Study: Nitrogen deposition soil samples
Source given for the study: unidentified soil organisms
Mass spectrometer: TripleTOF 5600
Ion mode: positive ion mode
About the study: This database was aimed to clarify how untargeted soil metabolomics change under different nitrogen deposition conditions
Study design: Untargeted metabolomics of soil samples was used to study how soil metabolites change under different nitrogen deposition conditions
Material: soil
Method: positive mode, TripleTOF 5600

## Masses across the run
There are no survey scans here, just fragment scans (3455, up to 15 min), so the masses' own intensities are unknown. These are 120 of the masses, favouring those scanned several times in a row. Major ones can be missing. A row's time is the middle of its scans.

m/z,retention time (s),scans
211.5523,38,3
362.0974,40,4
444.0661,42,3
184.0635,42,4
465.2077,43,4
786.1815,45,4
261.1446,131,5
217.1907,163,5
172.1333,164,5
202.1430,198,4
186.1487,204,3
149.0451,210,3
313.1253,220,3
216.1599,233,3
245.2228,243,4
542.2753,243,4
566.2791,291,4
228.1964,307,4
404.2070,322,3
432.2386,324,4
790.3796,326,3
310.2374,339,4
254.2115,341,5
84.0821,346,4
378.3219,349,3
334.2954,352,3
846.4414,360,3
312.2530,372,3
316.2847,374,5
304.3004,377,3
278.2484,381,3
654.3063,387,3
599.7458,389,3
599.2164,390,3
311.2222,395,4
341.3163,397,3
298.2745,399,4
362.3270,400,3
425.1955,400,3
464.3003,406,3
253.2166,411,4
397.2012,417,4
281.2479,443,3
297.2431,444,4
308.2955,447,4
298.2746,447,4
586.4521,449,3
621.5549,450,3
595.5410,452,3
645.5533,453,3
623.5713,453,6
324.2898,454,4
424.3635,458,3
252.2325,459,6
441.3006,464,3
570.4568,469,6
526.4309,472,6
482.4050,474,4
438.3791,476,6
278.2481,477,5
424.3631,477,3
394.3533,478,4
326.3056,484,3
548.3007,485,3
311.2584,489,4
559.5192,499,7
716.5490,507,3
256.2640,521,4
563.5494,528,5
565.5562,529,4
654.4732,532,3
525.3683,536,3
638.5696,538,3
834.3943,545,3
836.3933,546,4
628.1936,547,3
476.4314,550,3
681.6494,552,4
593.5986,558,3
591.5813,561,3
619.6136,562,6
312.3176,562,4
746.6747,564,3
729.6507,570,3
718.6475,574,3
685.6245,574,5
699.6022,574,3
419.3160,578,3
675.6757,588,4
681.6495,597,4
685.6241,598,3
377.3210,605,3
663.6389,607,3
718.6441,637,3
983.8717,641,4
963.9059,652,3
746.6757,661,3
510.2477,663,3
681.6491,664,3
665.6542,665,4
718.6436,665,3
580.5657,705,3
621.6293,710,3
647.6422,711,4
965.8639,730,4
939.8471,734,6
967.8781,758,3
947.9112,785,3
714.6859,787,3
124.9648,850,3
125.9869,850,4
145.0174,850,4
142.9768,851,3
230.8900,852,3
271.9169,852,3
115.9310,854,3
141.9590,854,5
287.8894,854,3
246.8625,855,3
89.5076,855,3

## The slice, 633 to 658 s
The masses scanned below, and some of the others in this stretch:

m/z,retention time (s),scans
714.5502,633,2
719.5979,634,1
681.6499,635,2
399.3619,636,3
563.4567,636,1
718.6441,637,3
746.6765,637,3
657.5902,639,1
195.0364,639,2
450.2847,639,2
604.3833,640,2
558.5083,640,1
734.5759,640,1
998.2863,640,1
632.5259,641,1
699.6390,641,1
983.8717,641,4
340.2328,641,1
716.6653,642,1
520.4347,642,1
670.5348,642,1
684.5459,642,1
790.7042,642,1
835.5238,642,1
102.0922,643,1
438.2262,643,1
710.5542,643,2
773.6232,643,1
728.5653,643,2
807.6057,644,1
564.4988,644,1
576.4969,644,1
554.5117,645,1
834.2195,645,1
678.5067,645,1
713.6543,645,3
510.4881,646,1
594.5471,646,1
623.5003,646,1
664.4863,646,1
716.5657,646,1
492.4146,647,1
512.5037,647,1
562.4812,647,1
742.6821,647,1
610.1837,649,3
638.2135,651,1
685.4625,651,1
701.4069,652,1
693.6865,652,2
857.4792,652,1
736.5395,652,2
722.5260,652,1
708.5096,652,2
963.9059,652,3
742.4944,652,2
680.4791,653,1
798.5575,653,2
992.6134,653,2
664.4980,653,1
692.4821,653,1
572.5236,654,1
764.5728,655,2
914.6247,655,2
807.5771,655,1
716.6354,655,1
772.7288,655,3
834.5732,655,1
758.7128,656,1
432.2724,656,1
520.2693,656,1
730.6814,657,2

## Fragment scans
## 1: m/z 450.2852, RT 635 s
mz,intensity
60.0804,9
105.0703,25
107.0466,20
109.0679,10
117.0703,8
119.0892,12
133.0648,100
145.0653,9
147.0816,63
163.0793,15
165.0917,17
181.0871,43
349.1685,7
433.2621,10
Ion C25H40NO6+, likely [M+NH4]+ of C25H36O6; structure open.
Peak formulas, by exact mass:
  m/z 433.2621 C25H37O6+ (NH3 lost)
  m/z 349.1685 C19H25O6+ (C6H15N lost)
  m/z 181.0871 C10H13O3+
  m/z 165.0917 C10H13O2+
  m/z 147.0816 C10H11O+
  m/z 145.0653 C10H9O+
  m/z 133.0648 C9H9O+
  m/z 117.0703 C9H9+
  m/z 105.0703 C8H9+

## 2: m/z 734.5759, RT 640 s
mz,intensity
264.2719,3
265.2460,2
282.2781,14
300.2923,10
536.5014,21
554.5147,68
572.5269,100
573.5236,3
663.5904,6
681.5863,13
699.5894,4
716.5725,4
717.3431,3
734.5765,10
Ion C40H80NO10+, likely [M+H]+ of C40H79NO10; structure open.
Peak formulas, by exact mass:
  m/z 734.5765 C40H80NO10+ precursor
  m/z 716.5725 C40H78NO9+ (H2O lost)
  m/z 572.5269 C34H70NO5+ (C6H10O5 lost)
  m/z 554.5147 C34H68NO4+ (C6H12O6 lost)
  m/z 536.5014 C34H66NO3+ (C6H14O7 lost)
  m/z 300.2923 C18H38NO2+
  m/z 282.2781 C18H36NO+

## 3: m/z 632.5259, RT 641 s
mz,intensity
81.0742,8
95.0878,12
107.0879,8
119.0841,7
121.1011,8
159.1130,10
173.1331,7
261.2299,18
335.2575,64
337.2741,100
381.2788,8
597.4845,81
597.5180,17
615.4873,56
Ion formula C39H70NO5+; adduct and structure open. Likely class: Glycerolipids.
Peak formulas, by exact mass:
  m/z 597.4845 C39H65O4+ (H2O + NH3 lost)
  m/z 337.2741 C21H37O3+
  m/z 335.2575 C21H35O3+
  m/z 173.1331 C13H17+
  m/z 121.1011 C9H13+

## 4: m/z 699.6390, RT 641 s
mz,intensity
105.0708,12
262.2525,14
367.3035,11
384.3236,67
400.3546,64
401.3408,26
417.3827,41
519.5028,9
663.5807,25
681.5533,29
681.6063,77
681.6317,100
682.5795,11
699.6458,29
Neutral losses: H2O to 681.6317. Fragments with one fitting formula: 105.0708 C8H9+.

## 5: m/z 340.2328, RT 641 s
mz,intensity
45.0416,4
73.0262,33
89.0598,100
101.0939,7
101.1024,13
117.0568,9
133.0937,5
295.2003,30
Ion formula C15H34NO7+; adduct and structure open. This scan alone may not settle the call.
Peak formulas, by exact mass:
  m/z 89.0598 C4H9O2+

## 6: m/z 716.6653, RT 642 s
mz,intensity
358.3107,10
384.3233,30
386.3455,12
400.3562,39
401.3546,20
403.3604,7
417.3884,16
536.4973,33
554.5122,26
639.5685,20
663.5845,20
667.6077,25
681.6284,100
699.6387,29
Neutral losses: NH3 to 699.6387, H2O + NH3 to 681.6284.

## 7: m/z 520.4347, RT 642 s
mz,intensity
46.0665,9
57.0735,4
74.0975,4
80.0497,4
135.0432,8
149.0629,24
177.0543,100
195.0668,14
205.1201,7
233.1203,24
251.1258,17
Ion C32H58NO4+, likely [M+NH4]+ of C32H54O4; structure open.
Peak formulas, by exact mass:
  m/z 195.0668 C10H11O4+
  m/z 177.0543 C10H9O3+
  m/z 135.0432 C8H7O2+

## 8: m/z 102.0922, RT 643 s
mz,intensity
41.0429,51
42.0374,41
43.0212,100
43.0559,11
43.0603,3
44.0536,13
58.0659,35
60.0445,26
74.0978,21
Neutral losses: CO to 74.0978, C3H6 to 60.0445. Fragments with one fitting formula: 74.0978 C4H12N+, 60.0445 C2H6NO+, 58.0659 C3H8N+.

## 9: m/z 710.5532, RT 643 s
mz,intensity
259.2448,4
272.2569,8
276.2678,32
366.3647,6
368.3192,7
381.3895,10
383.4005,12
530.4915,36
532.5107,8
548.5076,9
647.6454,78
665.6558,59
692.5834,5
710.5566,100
Ion formula C41H76NO8+; adduct and structure open.

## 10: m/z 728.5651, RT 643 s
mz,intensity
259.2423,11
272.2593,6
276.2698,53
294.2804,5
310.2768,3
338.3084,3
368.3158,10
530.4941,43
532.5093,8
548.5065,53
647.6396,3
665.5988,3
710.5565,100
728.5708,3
Ion C41H78NO9+, likely [M+H]+ of C41H77NO9; structure open.
Peak formulas, by exact mass:
  m/z 728.5708 C41H78NO9+ precursor
  m/z 710.5565 C41H76NO8+ (H2O lost)
  m/z 548.5065 C35H66NO3+ (C6H12O6 lost)
  m/z 532.5093 C35H66NO2+ (C6H12O7 lost)
  m/z 530.4941 C35H64NO2+ (C6H14O7 lost)
  m/z 368.3158 C22H42NO3+
  m/z 294.2804 C19H36NO+
  m/z 276.2698 C19H34N+
  m/z 272.2593 C16H34NO2+
  m/z 259.2423 C19H31+

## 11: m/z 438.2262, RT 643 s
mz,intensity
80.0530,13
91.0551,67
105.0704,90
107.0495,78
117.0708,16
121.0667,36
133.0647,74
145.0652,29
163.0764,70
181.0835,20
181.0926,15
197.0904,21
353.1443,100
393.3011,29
Ion formula probably C26H32NO5+.
Peak formulas, by exact mass:
  m/z 163.0764 C10H11O2+
  m/z 145.0652 C10H9O+
  m/z 133.0647 C9H9O+
  m/z 117.0708 C9H9+
  m/z 107.0495 C7H7O+
  m/z 105.0704 C8H9+
  m/z 91.0551 C7H7+

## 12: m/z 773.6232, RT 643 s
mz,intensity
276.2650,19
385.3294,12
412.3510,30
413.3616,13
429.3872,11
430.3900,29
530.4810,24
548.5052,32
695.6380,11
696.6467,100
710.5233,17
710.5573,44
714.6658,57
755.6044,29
No annotation.

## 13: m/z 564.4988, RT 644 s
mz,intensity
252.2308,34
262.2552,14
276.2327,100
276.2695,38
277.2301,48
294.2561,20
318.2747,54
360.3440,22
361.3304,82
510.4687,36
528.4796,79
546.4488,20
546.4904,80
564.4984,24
Ion formula probably C35H66NO4+.
Peak formulas, by exact mass:
  m/z 564.4984 C35H66NO4+ precursor
  m/z 546.4904 C35H64NO3+ (H2O lost)
  m/z 528.4796 C35H62NO2+ (2 H2O lost)
  m/z 510.4687 C35H60NO+ (3 H2O lost)
  m/z 361.3304 C21H45O4+
  m/z 276.2695 C19H34N+
  m/z 276.2327 C18H30NO+
  m/z 262.2552 C18H32N+
  m/z 252.2308 C16H30NO+

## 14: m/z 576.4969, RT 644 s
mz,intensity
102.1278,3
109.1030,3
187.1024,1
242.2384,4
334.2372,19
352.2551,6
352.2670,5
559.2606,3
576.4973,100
Likely the lipid Cer 34:1;O3 (C34H67NO4, [M+Na]+). Another ion of the same compound would help confirm this.
Peak formulas, by exact mass:
  m/z 576.4973 C34H67NNaO4+ precursor
  m/z 334.2372 C18H33NNaO3+
  m/z 102.1278 C6H16N+

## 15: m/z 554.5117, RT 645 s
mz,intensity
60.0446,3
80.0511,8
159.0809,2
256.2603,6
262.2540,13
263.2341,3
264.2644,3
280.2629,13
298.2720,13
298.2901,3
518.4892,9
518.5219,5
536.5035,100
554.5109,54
Elutes with scan 14, and the two masses fit one molecule, C34H67NO4, as [M+Na]+ there and [M+H]+ here. That would make the ion C34H68NO4+.
Peak formulas, by exact mass:
  m/z 554.5109 C34H68NO4+ precursor
  m/z 536.5035 C34H66NO3+ (H2O lost)
  m/z 298.2720 C18H36NO2+
  m/z 280.2629 C18H34NO+
  m/z 262.2540 C18H32N+
  m/z 80.0511 C5H6N+

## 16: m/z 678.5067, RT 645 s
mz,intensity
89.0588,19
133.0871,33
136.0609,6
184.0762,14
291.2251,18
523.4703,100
Ion formula probably C36H73NO8P+.
Possible structures for C36H72NO8P [M+H]+ (probability):
  CCCCCCCCCCCCCCC(=O)OCC(COP(=O)(O)OCCNC)OC(=O)CCCCCCCCCCCCCC, p=0.12
  CCCCCCCCCCCCCCCC(=O)OC(COC(=O)CCCCCCCCCCCCC)COP(=O)(O)OCCNC, p=0.05
  CCCCCCCCCCCCCCCC(=O)OCC(COP(=O)(O)OCCNC)OC(=O)CCCCCCCCCCCCC, p=0.04
  other, p=0.79
Peak formulas, by exact mass:
  m/z 523.4703 C33H63O4+ (C3H10NO4P lost)
  m/z 184.0762 C12H10NO+
  m/z 136.0609 C4H10NO4+

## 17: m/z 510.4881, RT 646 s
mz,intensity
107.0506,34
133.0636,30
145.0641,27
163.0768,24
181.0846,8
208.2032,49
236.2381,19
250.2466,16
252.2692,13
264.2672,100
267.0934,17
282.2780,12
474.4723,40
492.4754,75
Fragments are those of a ceramide. Mass fits Cer 18:1;O2/14:0, C32H63NO3, as [M+H]+.
Peak formulas, by exact mass:
  m/z 492.4754 C32H62NO2+ (H2O lost)
  m/z 474.4723 C32H60NO+ (2 H2O lost)
  m/z 282.2780 C18H36NO+
  m/z 264.2672 C18H34N+
  m/z 252.2692 C17H34N+
  m/z 236.2381 C16H30N+
  m/z 107.0506 C7H7O+

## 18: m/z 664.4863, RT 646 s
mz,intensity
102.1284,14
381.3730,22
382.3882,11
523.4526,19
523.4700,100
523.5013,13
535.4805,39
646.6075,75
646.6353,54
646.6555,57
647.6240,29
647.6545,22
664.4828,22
Ion formula probably C35H71NO8P+. This scan alone may not settle the call.

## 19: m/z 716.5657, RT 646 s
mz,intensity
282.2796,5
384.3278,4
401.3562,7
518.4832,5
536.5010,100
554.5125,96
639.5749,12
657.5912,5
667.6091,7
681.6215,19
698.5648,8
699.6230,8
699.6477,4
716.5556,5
Ion C40H78NO9+, likely [M+H]+ of C40H77NO9; structure open.
Peak formulas, by exact mass:
  m/z 554.5125 C34H68NO4+ (C6H10O5 lost)
  m/z 536.5010 C34H66NO3+ (C6H12O6 lost)
  m/z 518.4832 C30H64NO5+ (C10H14O4 lost)
  m/z 384.3278 C26H42NO+
  m/z 282.2796 C18H36NO+

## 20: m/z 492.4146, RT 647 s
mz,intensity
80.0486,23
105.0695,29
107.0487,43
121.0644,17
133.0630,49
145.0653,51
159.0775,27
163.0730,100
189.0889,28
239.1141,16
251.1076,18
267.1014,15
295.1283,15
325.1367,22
Ranked ion formulas (unconfirmed): C29H54N3O3+, score 0.08.

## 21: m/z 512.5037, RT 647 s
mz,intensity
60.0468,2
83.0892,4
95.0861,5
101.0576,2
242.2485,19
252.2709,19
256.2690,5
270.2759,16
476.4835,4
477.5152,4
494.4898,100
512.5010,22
Ion C32H66NO3+, likely [M+H]+ of C32H65NO3; structure open.
Peak formulas, by exact mass:
  m/z 512.5010 C32H66NO3+ precursor
  m/z 494.4898 C32H64NO2+ (H2O lost)
  m/z 252.2709 C17H34N+
  m/z 242.2485 C15H32NO+
  m/z 95.0861 C7H11+

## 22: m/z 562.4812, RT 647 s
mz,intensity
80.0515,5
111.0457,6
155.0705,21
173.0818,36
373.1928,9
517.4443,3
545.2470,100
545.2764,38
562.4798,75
Ion formula C33H65NNaO4+; adduct and structure open. Another ion of the same compound would help confirm this.

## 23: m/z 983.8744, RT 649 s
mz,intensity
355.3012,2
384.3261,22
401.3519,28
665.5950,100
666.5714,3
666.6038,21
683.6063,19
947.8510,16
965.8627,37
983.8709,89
Neutral losses: H2O to 965.8627, 2 H2O to 947.8510.

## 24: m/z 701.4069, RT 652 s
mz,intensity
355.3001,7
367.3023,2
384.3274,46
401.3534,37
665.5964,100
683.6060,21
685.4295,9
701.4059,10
Ion formula probably C42H63KO4P+. Another ion of the same compound would help confirm this.

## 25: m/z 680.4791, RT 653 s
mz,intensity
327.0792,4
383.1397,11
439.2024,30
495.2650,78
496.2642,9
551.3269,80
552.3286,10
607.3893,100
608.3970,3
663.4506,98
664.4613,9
Likely Tris(2,4-di-tert-butylphenyl)phosphate, CC(C)(C)c1ccc(OP(=O)(Oc2ccc(C(C)(C)C)cc2C(C)(C)C)Oc2ccc(C(C)(C)C)cc2C(C)(C)C)c(C(C)(C)C)c1 (C42H63O4P, [M+NH4]+). Likely class: Organic phosphoric acids and derivatives.
Possible structures for C42H63O4P [M+NH4]+ (probability):
  Tris(2,4-di-tert-butylphenyl)phosphate, CC(C)(C)c1ccc(OP(=O)(Oc2ccc(C(C)(C)C)cc2C(C)(C)C)Oc2ccc(C(C)(C)C)cc2C(C)(C)C)c(C(C)(C)C)c1, p=0.72
  tris(3,5-ditert-butylphenyl) phosphate, CC(C)(C)c1cc(OP(=O)(Oc2cc(C(C)(C)C)cc(C(C)(C)C)c2)Oc2cc(C(C)(C)C)cc(C(C)(C)C)c2)cc(C(C)(C)C)c1, p=0.04
  other, p=0.24
Peak formulas, by exact mass:
  m/z 663.4506 C42H64O4P+ (NH3 lost)
  m/z 607.3893 C38H56O4P+ (C4H11N lost)
  m/z 551.3269 C34H48O4P+ (C8H19N lost)
  m/z 496.2642 C29H39NO4P+ (C13H28 lost)
  m/z 495.2650 C30H40O4P+ (C12H27N lost)
  m/z 439.2024 C26H32O4P+
  m/z 383.1397 C22H24O4P+

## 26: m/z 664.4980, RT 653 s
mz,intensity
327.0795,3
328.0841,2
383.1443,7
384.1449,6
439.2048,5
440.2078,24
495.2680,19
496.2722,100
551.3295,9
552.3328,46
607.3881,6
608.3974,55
Ion formula probably C35H71NO8P+. This scan alone may not settle the call. Some main peaks are unassigned, so the spectrum may be mixed.

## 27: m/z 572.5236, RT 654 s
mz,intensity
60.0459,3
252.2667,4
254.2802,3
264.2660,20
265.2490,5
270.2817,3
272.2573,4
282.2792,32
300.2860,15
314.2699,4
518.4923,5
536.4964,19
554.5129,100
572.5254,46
Tentatively the lipid Cer 34:0;O4 (C34H69NO5, [M+H]+).
Peak formulas, by exact mass:
  m/z 572.5254 C34H70NO5+ precursor
  m/z 554.5129 C34H68NO4+ (H2O lost)
  m/z 518.4923 C34H64NO2+ (3 H2O lost)
  m/z 282.2792 C18H36NO+
  m/z 272.2573 C16H34NO2+

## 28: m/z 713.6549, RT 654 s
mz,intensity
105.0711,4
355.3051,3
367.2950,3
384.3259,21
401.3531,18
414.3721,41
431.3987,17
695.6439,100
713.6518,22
Ion formula probably C46H85N2O3+.
Peak formulas, by exact mass:
  m/z 713.6518 C46H85N2O3+ precursor
  m/z 695.6439 C46H83N2O2+ (H2O lost)
  m/z 431.3987 C28H51N2O+
  m/z 414.3721 C28H48NO+
  m/z 401.3531 C26H45N2O+
  m/z 384.3259 C26H42NO+

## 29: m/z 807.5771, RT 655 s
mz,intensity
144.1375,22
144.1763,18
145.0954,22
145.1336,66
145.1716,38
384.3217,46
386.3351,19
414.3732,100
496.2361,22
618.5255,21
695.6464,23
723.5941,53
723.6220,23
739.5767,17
Fragments with one fitting formula: 145.1716 C8H21N2+, 144.1763 C9H22N+.

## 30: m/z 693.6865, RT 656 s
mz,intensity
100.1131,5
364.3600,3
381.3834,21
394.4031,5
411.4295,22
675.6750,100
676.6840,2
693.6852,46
Ion formula probably C44H89N2O3+.
Peak formulas, by exact mass:
  m/z 693.6852 C44H89N2O3+ precursor
  m/z 675.6750 C44H87N2O2+ (H2O lost)
  m/z 411.4295 C26H55N2O+
  m/z 394.4031 C26H52NO+
  m/z 381.3834 C24H49N2O+
  m/z 100.1131 C6H14N+

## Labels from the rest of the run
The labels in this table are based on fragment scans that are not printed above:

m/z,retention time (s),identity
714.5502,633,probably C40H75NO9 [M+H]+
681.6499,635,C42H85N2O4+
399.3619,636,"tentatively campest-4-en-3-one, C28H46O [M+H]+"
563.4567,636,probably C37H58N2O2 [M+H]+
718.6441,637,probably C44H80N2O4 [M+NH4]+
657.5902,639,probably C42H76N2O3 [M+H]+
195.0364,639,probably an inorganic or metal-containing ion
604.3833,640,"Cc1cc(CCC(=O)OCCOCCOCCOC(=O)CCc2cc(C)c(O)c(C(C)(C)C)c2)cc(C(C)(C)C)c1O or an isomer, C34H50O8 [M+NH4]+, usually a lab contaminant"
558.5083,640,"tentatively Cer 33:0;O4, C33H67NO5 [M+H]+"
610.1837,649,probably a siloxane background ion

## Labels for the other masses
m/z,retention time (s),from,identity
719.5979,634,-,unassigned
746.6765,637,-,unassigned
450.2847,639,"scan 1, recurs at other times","probably C25H36O6 [M+NH4]+ (perhaps background, or a peak's tail)"
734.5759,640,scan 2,probably C40H79NO10 [M+H]+
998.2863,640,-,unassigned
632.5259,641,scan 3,C39H70NO5+
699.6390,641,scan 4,unassigned
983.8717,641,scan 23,unassigned
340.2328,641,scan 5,probably C15H34NO7+
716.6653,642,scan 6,unassigned
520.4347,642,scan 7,probably C32H54O4 [M+NH4]+
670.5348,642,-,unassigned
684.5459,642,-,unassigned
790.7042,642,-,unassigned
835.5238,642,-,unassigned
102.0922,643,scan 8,unassigned
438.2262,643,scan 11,tentatively C26H32NO5+
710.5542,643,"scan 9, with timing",probably [M+H-H2O]+ of the molecule that gives 728.5653 (C41H77NO9)
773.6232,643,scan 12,unassigned
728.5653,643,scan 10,probably C41H77NO9 [M+H]+
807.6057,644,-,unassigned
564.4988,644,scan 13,tentatively C35H66NO4+
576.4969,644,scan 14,"likely Cer 34:1;O3, C34H67NO4 [M+Na]+"
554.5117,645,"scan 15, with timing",probably [M+H]+ of the molecule that gives 576.4969 (likely Cer 34:1;O3)
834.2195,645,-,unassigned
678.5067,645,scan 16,tentatively C36H73NO8P+
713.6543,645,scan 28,tentatively C46H85N2O3+
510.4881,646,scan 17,"Cer 18:1;O2/14:0, C32H63NO3 [M+H]+"
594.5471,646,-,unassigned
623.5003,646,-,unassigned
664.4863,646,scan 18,tentatively C35H71NO8P+
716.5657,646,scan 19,probably C40H77NO9 [M+H]+
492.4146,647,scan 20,unassigned
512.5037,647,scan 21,probably C32H65NO3 [M+H]+
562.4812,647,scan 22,probably C33H65NNaO4+
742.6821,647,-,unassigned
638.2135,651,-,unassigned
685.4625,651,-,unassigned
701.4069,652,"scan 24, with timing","probably [M+K]+ of the molecule that gives 680.4791 (likely Tris(2,4-di-tert-butylphenyl)phosphate), usually a lab contaminant"
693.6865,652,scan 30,tentatively C44H89N2O3+
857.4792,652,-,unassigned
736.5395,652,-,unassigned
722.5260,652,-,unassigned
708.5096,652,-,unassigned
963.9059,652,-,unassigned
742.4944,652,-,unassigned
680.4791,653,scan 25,"likely Tris(2,4-di-tert-butylphenyl)phosphate, C42H63O4P [M+NH4]+, usually a lab contaminant"
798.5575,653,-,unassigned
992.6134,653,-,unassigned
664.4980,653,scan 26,tentatively C35H71NO8P+ (the spectrum may be mixed)
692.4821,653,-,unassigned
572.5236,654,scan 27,"tentatively Cer 34:0;O4, C34H69NO5 [M+H]+"
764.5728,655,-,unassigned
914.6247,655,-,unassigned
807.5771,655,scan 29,unassigned
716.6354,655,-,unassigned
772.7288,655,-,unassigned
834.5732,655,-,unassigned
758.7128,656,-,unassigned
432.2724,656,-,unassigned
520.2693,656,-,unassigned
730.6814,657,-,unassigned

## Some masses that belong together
- At 643 s, 2 masses probably come from one molecule, C41H77NO9: 728.5653 [M+H]+ and 710.5542 [M+H-H2O]+.
- At 644 s, 2 masses probably come from one molecule, likely Cer 34:1;O3 (C34H67NO4): 576.4969 [M+Na]+ and 554.5117 [M+H]+.
- At 653 s, 2 masses probably come from one molecule, likely Tris(2,4-di-tert-butylphenyl)phosphate (C42H63O4P), usually a lab contaminant: 680.4791 [M+NH4]+ and 701.4069 [M+K]+.